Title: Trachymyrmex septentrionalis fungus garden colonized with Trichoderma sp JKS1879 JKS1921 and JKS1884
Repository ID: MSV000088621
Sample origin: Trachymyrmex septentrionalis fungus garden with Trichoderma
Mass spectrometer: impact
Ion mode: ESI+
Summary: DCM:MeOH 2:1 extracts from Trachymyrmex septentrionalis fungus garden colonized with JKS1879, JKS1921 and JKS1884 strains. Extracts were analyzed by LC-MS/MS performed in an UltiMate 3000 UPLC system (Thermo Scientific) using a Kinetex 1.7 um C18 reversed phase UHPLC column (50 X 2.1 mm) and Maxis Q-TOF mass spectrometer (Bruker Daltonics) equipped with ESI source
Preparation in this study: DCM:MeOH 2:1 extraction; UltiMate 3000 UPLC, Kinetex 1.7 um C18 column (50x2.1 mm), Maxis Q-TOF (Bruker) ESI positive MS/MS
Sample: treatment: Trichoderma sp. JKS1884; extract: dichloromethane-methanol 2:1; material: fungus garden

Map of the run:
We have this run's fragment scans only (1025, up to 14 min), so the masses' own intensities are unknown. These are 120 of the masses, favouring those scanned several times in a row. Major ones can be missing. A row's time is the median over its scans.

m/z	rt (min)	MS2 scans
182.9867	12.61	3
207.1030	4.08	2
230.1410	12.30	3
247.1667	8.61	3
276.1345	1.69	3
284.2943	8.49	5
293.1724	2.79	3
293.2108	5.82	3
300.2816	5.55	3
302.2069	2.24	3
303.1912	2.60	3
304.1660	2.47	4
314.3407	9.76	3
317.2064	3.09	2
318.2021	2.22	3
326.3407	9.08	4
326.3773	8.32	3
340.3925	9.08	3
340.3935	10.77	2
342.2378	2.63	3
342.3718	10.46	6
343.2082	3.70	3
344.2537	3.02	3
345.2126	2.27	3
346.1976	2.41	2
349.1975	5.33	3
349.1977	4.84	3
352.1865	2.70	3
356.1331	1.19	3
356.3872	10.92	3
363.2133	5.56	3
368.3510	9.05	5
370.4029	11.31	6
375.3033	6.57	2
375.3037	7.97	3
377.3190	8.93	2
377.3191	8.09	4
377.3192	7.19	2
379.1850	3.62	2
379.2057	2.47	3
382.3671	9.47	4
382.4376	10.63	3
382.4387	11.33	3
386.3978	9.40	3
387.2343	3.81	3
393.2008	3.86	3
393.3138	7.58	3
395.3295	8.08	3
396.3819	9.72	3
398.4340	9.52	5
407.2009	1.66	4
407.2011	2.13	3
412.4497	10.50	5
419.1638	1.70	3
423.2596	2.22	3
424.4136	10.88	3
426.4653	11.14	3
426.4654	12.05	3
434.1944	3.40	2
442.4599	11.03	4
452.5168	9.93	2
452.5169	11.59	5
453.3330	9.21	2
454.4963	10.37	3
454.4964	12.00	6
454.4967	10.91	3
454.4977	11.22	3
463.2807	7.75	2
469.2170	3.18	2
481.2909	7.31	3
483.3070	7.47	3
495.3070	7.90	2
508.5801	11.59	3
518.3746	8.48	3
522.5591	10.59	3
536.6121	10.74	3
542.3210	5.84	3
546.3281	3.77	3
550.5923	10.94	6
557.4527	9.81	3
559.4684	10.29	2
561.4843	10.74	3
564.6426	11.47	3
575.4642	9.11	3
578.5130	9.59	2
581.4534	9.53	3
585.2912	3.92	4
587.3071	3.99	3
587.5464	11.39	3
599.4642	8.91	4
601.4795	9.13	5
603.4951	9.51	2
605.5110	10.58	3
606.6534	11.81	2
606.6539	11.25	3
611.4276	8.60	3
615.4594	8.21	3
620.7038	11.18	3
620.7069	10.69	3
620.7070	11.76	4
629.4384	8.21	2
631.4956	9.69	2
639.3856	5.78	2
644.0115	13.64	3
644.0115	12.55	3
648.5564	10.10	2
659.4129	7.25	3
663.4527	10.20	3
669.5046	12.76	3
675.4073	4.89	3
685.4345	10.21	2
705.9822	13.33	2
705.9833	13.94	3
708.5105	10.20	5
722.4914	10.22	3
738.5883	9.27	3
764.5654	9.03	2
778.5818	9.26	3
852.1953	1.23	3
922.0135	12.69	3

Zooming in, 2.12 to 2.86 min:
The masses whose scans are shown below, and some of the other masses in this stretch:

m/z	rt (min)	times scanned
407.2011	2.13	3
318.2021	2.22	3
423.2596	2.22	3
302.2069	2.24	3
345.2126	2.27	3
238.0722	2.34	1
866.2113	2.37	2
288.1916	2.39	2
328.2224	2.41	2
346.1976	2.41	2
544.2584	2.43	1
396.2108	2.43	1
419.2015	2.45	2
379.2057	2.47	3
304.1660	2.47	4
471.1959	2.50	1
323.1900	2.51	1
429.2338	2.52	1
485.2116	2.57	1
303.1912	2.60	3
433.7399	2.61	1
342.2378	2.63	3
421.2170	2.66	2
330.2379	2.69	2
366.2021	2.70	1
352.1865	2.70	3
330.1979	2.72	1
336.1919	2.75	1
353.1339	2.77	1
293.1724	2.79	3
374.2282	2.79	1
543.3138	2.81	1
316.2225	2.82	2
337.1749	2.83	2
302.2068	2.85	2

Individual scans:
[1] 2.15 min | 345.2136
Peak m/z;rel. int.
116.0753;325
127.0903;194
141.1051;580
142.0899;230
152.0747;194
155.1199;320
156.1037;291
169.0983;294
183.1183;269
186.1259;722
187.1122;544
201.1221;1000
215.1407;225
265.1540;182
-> Likely formula C15H28N4O5 ([M+H]+, ion C15H29N4O5+).

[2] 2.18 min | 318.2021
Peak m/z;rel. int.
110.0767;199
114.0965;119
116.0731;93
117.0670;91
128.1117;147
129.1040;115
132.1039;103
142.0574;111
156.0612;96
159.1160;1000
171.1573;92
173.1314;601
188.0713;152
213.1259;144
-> Likely formula C14H27N3O5 ([M+H]+, ion C14H28N3O5+).

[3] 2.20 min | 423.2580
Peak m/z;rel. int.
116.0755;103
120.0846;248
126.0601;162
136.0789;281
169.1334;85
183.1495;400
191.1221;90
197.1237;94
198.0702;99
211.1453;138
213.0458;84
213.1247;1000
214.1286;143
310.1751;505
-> Best ion formula, uncertain: C21H35N4O5+.
Peak formulas, by exact mass:
- 169.1334 = C9H17N2O+
- 183.1495 = C10H19N2O+
- 211.1453 = C11H19N2O2+
- 213.1247 = C10H17N2O3+

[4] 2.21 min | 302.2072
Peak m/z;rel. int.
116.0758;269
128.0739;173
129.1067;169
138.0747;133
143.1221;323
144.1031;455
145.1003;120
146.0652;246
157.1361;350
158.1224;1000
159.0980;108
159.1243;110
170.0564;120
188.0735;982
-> Best ion formula, uncertain: C14H28N3O4+. The call may need more than this one scan. Some main peaks are unassigned, so the spectrum may be mixed.

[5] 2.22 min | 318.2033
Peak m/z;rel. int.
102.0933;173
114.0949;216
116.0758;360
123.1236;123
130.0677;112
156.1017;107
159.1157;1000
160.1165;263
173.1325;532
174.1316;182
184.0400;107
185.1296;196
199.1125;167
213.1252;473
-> Best ion formula, uncertain: C14H28N3O5+. A better scan would help confirm this.

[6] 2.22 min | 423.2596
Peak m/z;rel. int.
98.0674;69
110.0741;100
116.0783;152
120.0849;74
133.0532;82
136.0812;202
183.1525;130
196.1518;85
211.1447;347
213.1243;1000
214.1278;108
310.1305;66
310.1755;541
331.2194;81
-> Likely formula C21H34N4O5 ([M+H]+, ion C21H35N4O5+).
Peak formulas, by exact mass:
- 211.1447 = C11H19N2O2+
- 213.1243 = C10H17N2O3+
- 310.1755 = C15H24N3O4+
Possible structures for C21H34N4O5 [M+H]+ (probability):
- CCC(C)C(N)C(=O)N1CCCC1C(=O)N1CCCC1C(=O)N1CCCC1C(=O)O (in silico) (0.05)
- CC(C)CC(N)C(=O)N1CCCC1C(=O)N1CCCC1C(=O)N1CCCC1C(=O)O (in silico) (0.05)
- something else (0.90)

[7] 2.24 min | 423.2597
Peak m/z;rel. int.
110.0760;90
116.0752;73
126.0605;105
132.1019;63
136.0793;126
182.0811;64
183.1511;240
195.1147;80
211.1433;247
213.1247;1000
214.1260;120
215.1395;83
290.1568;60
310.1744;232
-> Likely formula C21H34N4O5 ([M+H]+, ion C21H35N4O5+). Likely class: Polypeptides. A better scan would help confirm this.
Peak formulas, by exact mass:
- 132.1019 = C6H14NO2+
- 183.1511 = C10H19N2O+
- 195.1147 = C10H15N2O2+
- 213.1247 = C10H17N2O3+
- 215.1395 = C10H19N2O3+
- 290.1568 = C20H20NO+
Possible structures for C21H34N4O5 [M+H]+ (probability):
- CC(C)CC(N)C(=O)N1CCCC1C(=O)N1CCCC1C(=O)N1CCCC1C(=O)O (in silico) (0.11)
- CCC(C)C(N)C(=O)N1CCCC1C(=O)N1CCCC1C(=O)N1CCCC1C(=O)O (in silico) (0.08)
- something else (0.81)

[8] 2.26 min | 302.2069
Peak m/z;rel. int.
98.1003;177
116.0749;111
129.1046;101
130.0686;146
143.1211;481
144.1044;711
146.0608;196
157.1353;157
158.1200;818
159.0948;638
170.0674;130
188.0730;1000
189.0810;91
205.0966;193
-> By mass alone: 157.1353 C8H17N2O+.

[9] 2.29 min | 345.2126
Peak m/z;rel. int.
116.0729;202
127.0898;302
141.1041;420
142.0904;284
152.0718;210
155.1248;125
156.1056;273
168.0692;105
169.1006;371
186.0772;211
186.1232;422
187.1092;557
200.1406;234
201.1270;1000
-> Likely formula C15H28N4O5 ([M+H]+, ion C15H29N4O5+). A better scan would help confirm this.
Peak formulas, by exact mass:
- 141.1041 = C7H13N2O+
- 152.0718 = C8H10NO2+
- 168.0692 = C11H8N2+•
- 186.0772 = C8H12NO4+
- 187.1092 = C8H15N2O3+
- 200.1406 = C9H18N3O2+

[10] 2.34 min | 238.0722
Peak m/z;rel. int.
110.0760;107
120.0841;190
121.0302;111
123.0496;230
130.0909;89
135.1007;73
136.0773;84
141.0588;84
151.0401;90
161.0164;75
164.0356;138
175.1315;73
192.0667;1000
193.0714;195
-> Likely formula C11H11NO5 ([M+H]+, ion C11H12NO5+). A better scan would help confirm this.
Peak formulas, by exact mass:
- 121.0302 = C7H5O2+
- 136.0773 = C8H10NO+
- 151.0401 = C8H7O3+ (loss of C3H5NO2)
- 164.0356 = C8H6NO3+ (loss of C3H6O2)
- 192.0667 = C10H10NO3+ (loss of CH2O2)
Possible structures for C11H11NO5 [M+H]+ (probability):
- CC(C(=O)O)N1Cc2c(O)cc(O)cc2C1=O (in silico) (0.15)
- something else (0.85)

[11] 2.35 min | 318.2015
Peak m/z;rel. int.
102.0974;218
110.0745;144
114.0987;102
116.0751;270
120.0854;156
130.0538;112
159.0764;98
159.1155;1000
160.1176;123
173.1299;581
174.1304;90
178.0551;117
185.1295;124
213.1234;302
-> Best ion formula, uncertain: C14H28N3O5+.

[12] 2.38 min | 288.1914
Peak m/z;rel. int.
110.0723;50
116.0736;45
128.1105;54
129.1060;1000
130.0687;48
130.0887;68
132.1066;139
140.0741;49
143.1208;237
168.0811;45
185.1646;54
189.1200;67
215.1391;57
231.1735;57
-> Likely formula C13H25N3O4 ([M+H]+, ion C13H26N3O4+). Some main peaks are unassigned, so the spectrum may be mixed.

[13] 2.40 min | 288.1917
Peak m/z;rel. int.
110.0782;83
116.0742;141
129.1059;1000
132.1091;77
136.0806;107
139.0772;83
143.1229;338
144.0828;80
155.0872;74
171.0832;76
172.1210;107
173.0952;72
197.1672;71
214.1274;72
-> Ion formula C13H26N3O4+; adduct and structure open. A better scan would help confirm this. Some main peaks are unassigned, so the spectrum may be mixed.

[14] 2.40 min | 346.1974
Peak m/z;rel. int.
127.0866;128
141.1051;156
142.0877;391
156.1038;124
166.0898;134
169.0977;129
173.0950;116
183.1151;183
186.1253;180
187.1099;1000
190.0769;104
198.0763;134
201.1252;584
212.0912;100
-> Likely formula C15H27N3O6 ([M+H]+, ion C15H28N3O6+).
Peak formulas, by exact mass:
- 127.0866 = C6H11N2O+
- 142.0877 = C7H12NO2+
- 156.1038 = C8H14NO2+
- 169.0977 = C8H13N2O2+
- 173.0950 = C10H11N3+•
- 183.1151 = C9H15N2O2+
- 186.1253 = C8H16N3O2+
- 187.1099 = C8H15N2O3+
- 198.0763 = C9H12NO4+
- 201.1252 = C9H17N2O3+
- 212.0912 = C10H14NO4+

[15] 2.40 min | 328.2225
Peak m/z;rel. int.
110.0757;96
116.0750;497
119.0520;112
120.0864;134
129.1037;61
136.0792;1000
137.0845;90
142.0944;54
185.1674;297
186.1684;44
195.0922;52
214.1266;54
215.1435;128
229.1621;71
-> Ion formula C16H30N3O4+; adduct and structure open. A better scan would help confirm this. Some main peaks are unassigned, so the spectrum may be mixed.

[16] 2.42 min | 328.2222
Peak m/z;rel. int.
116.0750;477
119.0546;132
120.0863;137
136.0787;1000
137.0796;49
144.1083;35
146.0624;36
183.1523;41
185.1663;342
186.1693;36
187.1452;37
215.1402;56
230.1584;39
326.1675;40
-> Ion formula C16H30N3O4+; adduct and structure open. A better scan would help confirm this. Some main peaks are unassigned, so the spectrum may be mixed.

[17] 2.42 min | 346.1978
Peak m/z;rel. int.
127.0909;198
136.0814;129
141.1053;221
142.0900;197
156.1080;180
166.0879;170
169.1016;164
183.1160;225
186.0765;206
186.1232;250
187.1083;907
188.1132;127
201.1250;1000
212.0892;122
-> Likely formula C15H27N3O6 ([M+H]+, ion C15H28N3O6+). A better scan would help confirm this.
Peak formulas, by exact mass:
- 166.0879 = C9H12NO2+
- 169.1016 = C13H13+
- 186.0765 = C8H12NO4+
- 187.1083 = C8H15N2O3+
- 201.1250 = C9H17N2O3+
- 212.0892 = C5H14N3O6+

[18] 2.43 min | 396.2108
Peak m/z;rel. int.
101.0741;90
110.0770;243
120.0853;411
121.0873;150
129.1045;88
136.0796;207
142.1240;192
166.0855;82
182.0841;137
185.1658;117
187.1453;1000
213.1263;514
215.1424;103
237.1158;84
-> Unassigned.

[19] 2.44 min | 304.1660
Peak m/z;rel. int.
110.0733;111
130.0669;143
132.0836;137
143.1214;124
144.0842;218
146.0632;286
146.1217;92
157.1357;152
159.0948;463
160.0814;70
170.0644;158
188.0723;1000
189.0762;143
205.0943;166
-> Ion formula C16H22N3O3+; adduct and structure open. A better scan would help confirm this. Some main peaks are unassigned, so the spectrum may be mixed.

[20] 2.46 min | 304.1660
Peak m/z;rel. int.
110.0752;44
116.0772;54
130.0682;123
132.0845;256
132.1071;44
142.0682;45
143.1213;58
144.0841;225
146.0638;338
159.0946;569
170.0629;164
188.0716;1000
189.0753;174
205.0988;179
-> Ion formula C16H22N3O3+; adduct and structure open. A better scan would help confirm this. Some main peaks are unassigned, so the spectrum may be mixed.

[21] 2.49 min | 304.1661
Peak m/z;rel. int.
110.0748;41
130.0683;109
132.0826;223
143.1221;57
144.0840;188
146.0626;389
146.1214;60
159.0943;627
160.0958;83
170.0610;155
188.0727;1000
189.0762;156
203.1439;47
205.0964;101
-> Ion formula C16H22N3O3+; adduct and structure open. A better scan would help confirm this.

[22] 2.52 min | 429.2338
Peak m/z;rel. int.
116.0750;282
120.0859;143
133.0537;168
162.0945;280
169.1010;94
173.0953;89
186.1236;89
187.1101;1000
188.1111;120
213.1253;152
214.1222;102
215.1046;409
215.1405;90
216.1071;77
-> Best ion formula, uncertain: C19H33N4O7+.
Peak formulas, by exact mass:
- 133.0537 = C8H7NO+•
- 169.1010 = C13H13+
- 186.1236 = C8H16N3O2+
- 187.1101 = C8H15N2O3+
- 213.1253 = C10H17N2O3+
- 215.1046 = C9H15N2O4+
- 215.1405 = C10H19N2O3+

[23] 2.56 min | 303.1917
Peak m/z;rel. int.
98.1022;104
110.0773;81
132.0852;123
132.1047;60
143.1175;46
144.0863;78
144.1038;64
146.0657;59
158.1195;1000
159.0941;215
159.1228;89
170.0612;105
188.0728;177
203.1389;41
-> Likely formula C14H26N2O5 ([M+H]+, ion C14H27N2O5+). A better scan would help confirm this.
Peak formulas, by exact mass:
- 143.1175 = C7H15N2O+
- 144.1038 = C7H14NO2+
- 158.1195 = C8H16NO2+
- 203.1389 = C9H19N2O3+

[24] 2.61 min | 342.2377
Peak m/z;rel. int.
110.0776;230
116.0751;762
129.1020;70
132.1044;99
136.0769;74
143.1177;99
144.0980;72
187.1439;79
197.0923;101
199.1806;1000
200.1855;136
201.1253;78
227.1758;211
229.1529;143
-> Likely formula C17H31N3O4 ([M+H]+, ion C17H32N3O4+). Likely class: Carboxylic acids and derivatives.
Peak formulas, by exact mass:
- 129.1020 = C6H13N2O+
- 136.0769 = C8H10NO+
- 143.1177 = C7H15N2O+
- 187.1439 = C9H19N2O2+
- 197.0923 = C9H13N2O3+
- 199.1806 = C11H23N2O+
- 201.1253 = C9H17N2O3+
- 227.1758 = C12H23N2O2+
Possible structures for C17H31N3O4 [M+H]+ (probability):
- Ile-Ile-Pro, CCC(C)C(N)C(=O)NC(C(=O)N1CCCC1C(=O)O)C(C)CC (0.20)
- Ile-Leu-Pro, CCC(C)C(N)C(=O)NC(CC(C)C)C(=O)N1CCCC1C(=O)O (0.17)
- Leu-Leu-Pro, CC(C)CC(N)C(=O)NC(CC(C)C)C(=O)N1CCCC1C(=O)O (0.10)
- Leu-Ile-Pro, CCC(C)C(NC(=O)C(N)CC(C)C)C(=O)N1CCCC1C(=O)O (0.09)
- something else (0.44)

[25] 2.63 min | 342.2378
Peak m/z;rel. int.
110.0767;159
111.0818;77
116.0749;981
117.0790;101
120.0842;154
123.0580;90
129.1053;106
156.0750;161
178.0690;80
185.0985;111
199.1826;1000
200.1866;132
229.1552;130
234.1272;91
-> Best ion formula, uncertain: C17H32N3O4+. Some main peaks are unassigned, so the spectrum may be mixed.

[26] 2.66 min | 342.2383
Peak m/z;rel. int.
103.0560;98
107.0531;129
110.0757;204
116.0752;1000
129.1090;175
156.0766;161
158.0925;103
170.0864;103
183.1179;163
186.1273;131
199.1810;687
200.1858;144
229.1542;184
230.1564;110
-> Likely formula C17H31N3O4 ([M+H]+, ion C17H32N3O4+).

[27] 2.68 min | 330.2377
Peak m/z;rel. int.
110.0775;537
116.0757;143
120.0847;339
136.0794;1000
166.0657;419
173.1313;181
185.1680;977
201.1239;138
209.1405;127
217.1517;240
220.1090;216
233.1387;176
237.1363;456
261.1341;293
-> Best ion formula, uncertain: C16H32N3O4+. A better scan would help confirm this. Some main peaks are unassigned, so the spectrum may be mixed.

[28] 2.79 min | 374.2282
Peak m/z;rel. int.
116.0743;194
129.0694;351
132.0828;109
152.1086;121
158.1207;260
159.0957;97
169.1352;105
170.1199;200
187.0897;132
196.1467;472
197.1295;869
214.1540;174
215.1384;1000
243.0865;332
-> Best ion formula, uncertain: C17H32N3O6+. A better scan would help confirm this.
Peak formulas, by exact mass:
- 129.0694 = C10H9+
- 152.1086 = C9H14NO+
- 169.1352 = C9H17N2O+
- 197.1295 = C10H17N2O2+

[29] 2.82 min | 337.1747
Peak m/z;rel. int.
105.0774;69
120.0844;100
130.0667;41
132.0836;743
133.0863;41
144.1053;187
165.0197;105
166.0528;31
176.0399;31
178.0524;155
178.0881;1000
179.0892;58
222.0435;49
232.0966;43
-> Likely formula C17H24N2O5 ([M+H]+, ion C17H25N2O5+). Likely class: Carboxylic acids and derivatives.
Peak formulas, by exact mass:
- 130.0667 = C9H8N+
- 165.0197 = C8H5O4+
- 178.0881 = C10H12NO2+
- 232.0966 = C13H14NO3+
Possible structures for C17H24N2O5 [M+H]+ (probability):
- CC(C)CC(NC(=O)C(Cc1ccccc1)NCC(=O)O)C(=O)O (0.49)
- CC(C)CC(NC(=O)CNC(Cc1ccccc1)C(=O)O)C(=O)O (in silico) (0.05)
- something else (0.46)

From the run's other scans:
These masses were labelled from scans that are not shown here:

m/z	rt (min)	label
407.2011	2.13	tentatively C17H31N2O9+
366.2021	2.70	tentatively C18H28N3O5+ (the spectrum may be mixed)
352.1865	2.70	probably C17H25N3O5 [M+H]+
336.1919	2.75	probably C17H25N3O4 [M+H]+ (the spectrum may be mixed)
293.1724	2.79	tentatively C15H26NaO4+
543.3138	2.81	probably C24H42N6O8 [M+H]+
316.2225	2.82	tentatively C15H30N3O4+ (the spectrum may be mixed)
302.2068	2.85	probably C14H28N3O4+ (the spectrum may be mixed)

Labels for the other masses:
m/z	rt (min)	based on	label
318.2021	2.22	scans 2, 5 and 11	probably C14H27N3O5 [M+H]+
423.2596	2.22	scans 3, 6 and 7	probably C21H34N4O5 [M+H]+
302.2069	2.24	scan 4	tentatively C14H28N3O4+ (the spectrum may be mixed)
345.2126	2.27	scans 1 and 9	probably C15H28N4O5 [M+H]+
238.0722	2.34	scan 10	probably C11H11NO5 [M+H]+
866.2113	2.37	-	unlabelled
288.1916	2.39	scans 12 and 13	probably C13H25N3O4 [M+H]+ (the spectrum may be mixed)
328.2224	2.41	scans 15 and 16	probably C16H30N3O4+ (the spectrum may be mixed)
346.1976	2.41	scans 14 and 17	probably C15H27N3O6 [M+H]+
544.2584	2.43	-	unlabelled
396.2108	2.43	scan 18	unlabelled
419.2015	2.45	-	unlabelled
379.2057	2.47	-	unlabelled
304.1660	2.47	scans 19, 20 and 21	probably C16H22N3O3+ (the spectrum may be mixed)
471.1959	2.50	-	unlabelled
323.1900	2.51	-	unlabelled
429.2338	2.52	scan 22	tentatively C19H33N4O7+
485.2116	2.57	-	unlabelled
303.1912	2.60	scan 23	probably C14H26N2O5 [M+H]+
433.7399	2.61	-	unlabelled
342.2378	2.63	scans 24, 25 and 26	probably C17H31N3O4 [M+H]+
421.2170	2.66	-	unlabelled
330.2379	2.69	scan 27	tentatively C16H32N3O4+ (the spectrum may be mixed)
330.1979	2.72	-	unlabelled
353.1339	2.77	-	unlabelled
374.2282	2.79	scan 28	tentatively C17H32N3O6+
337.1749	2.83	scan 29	probably C17H24N2O5 [M+H]+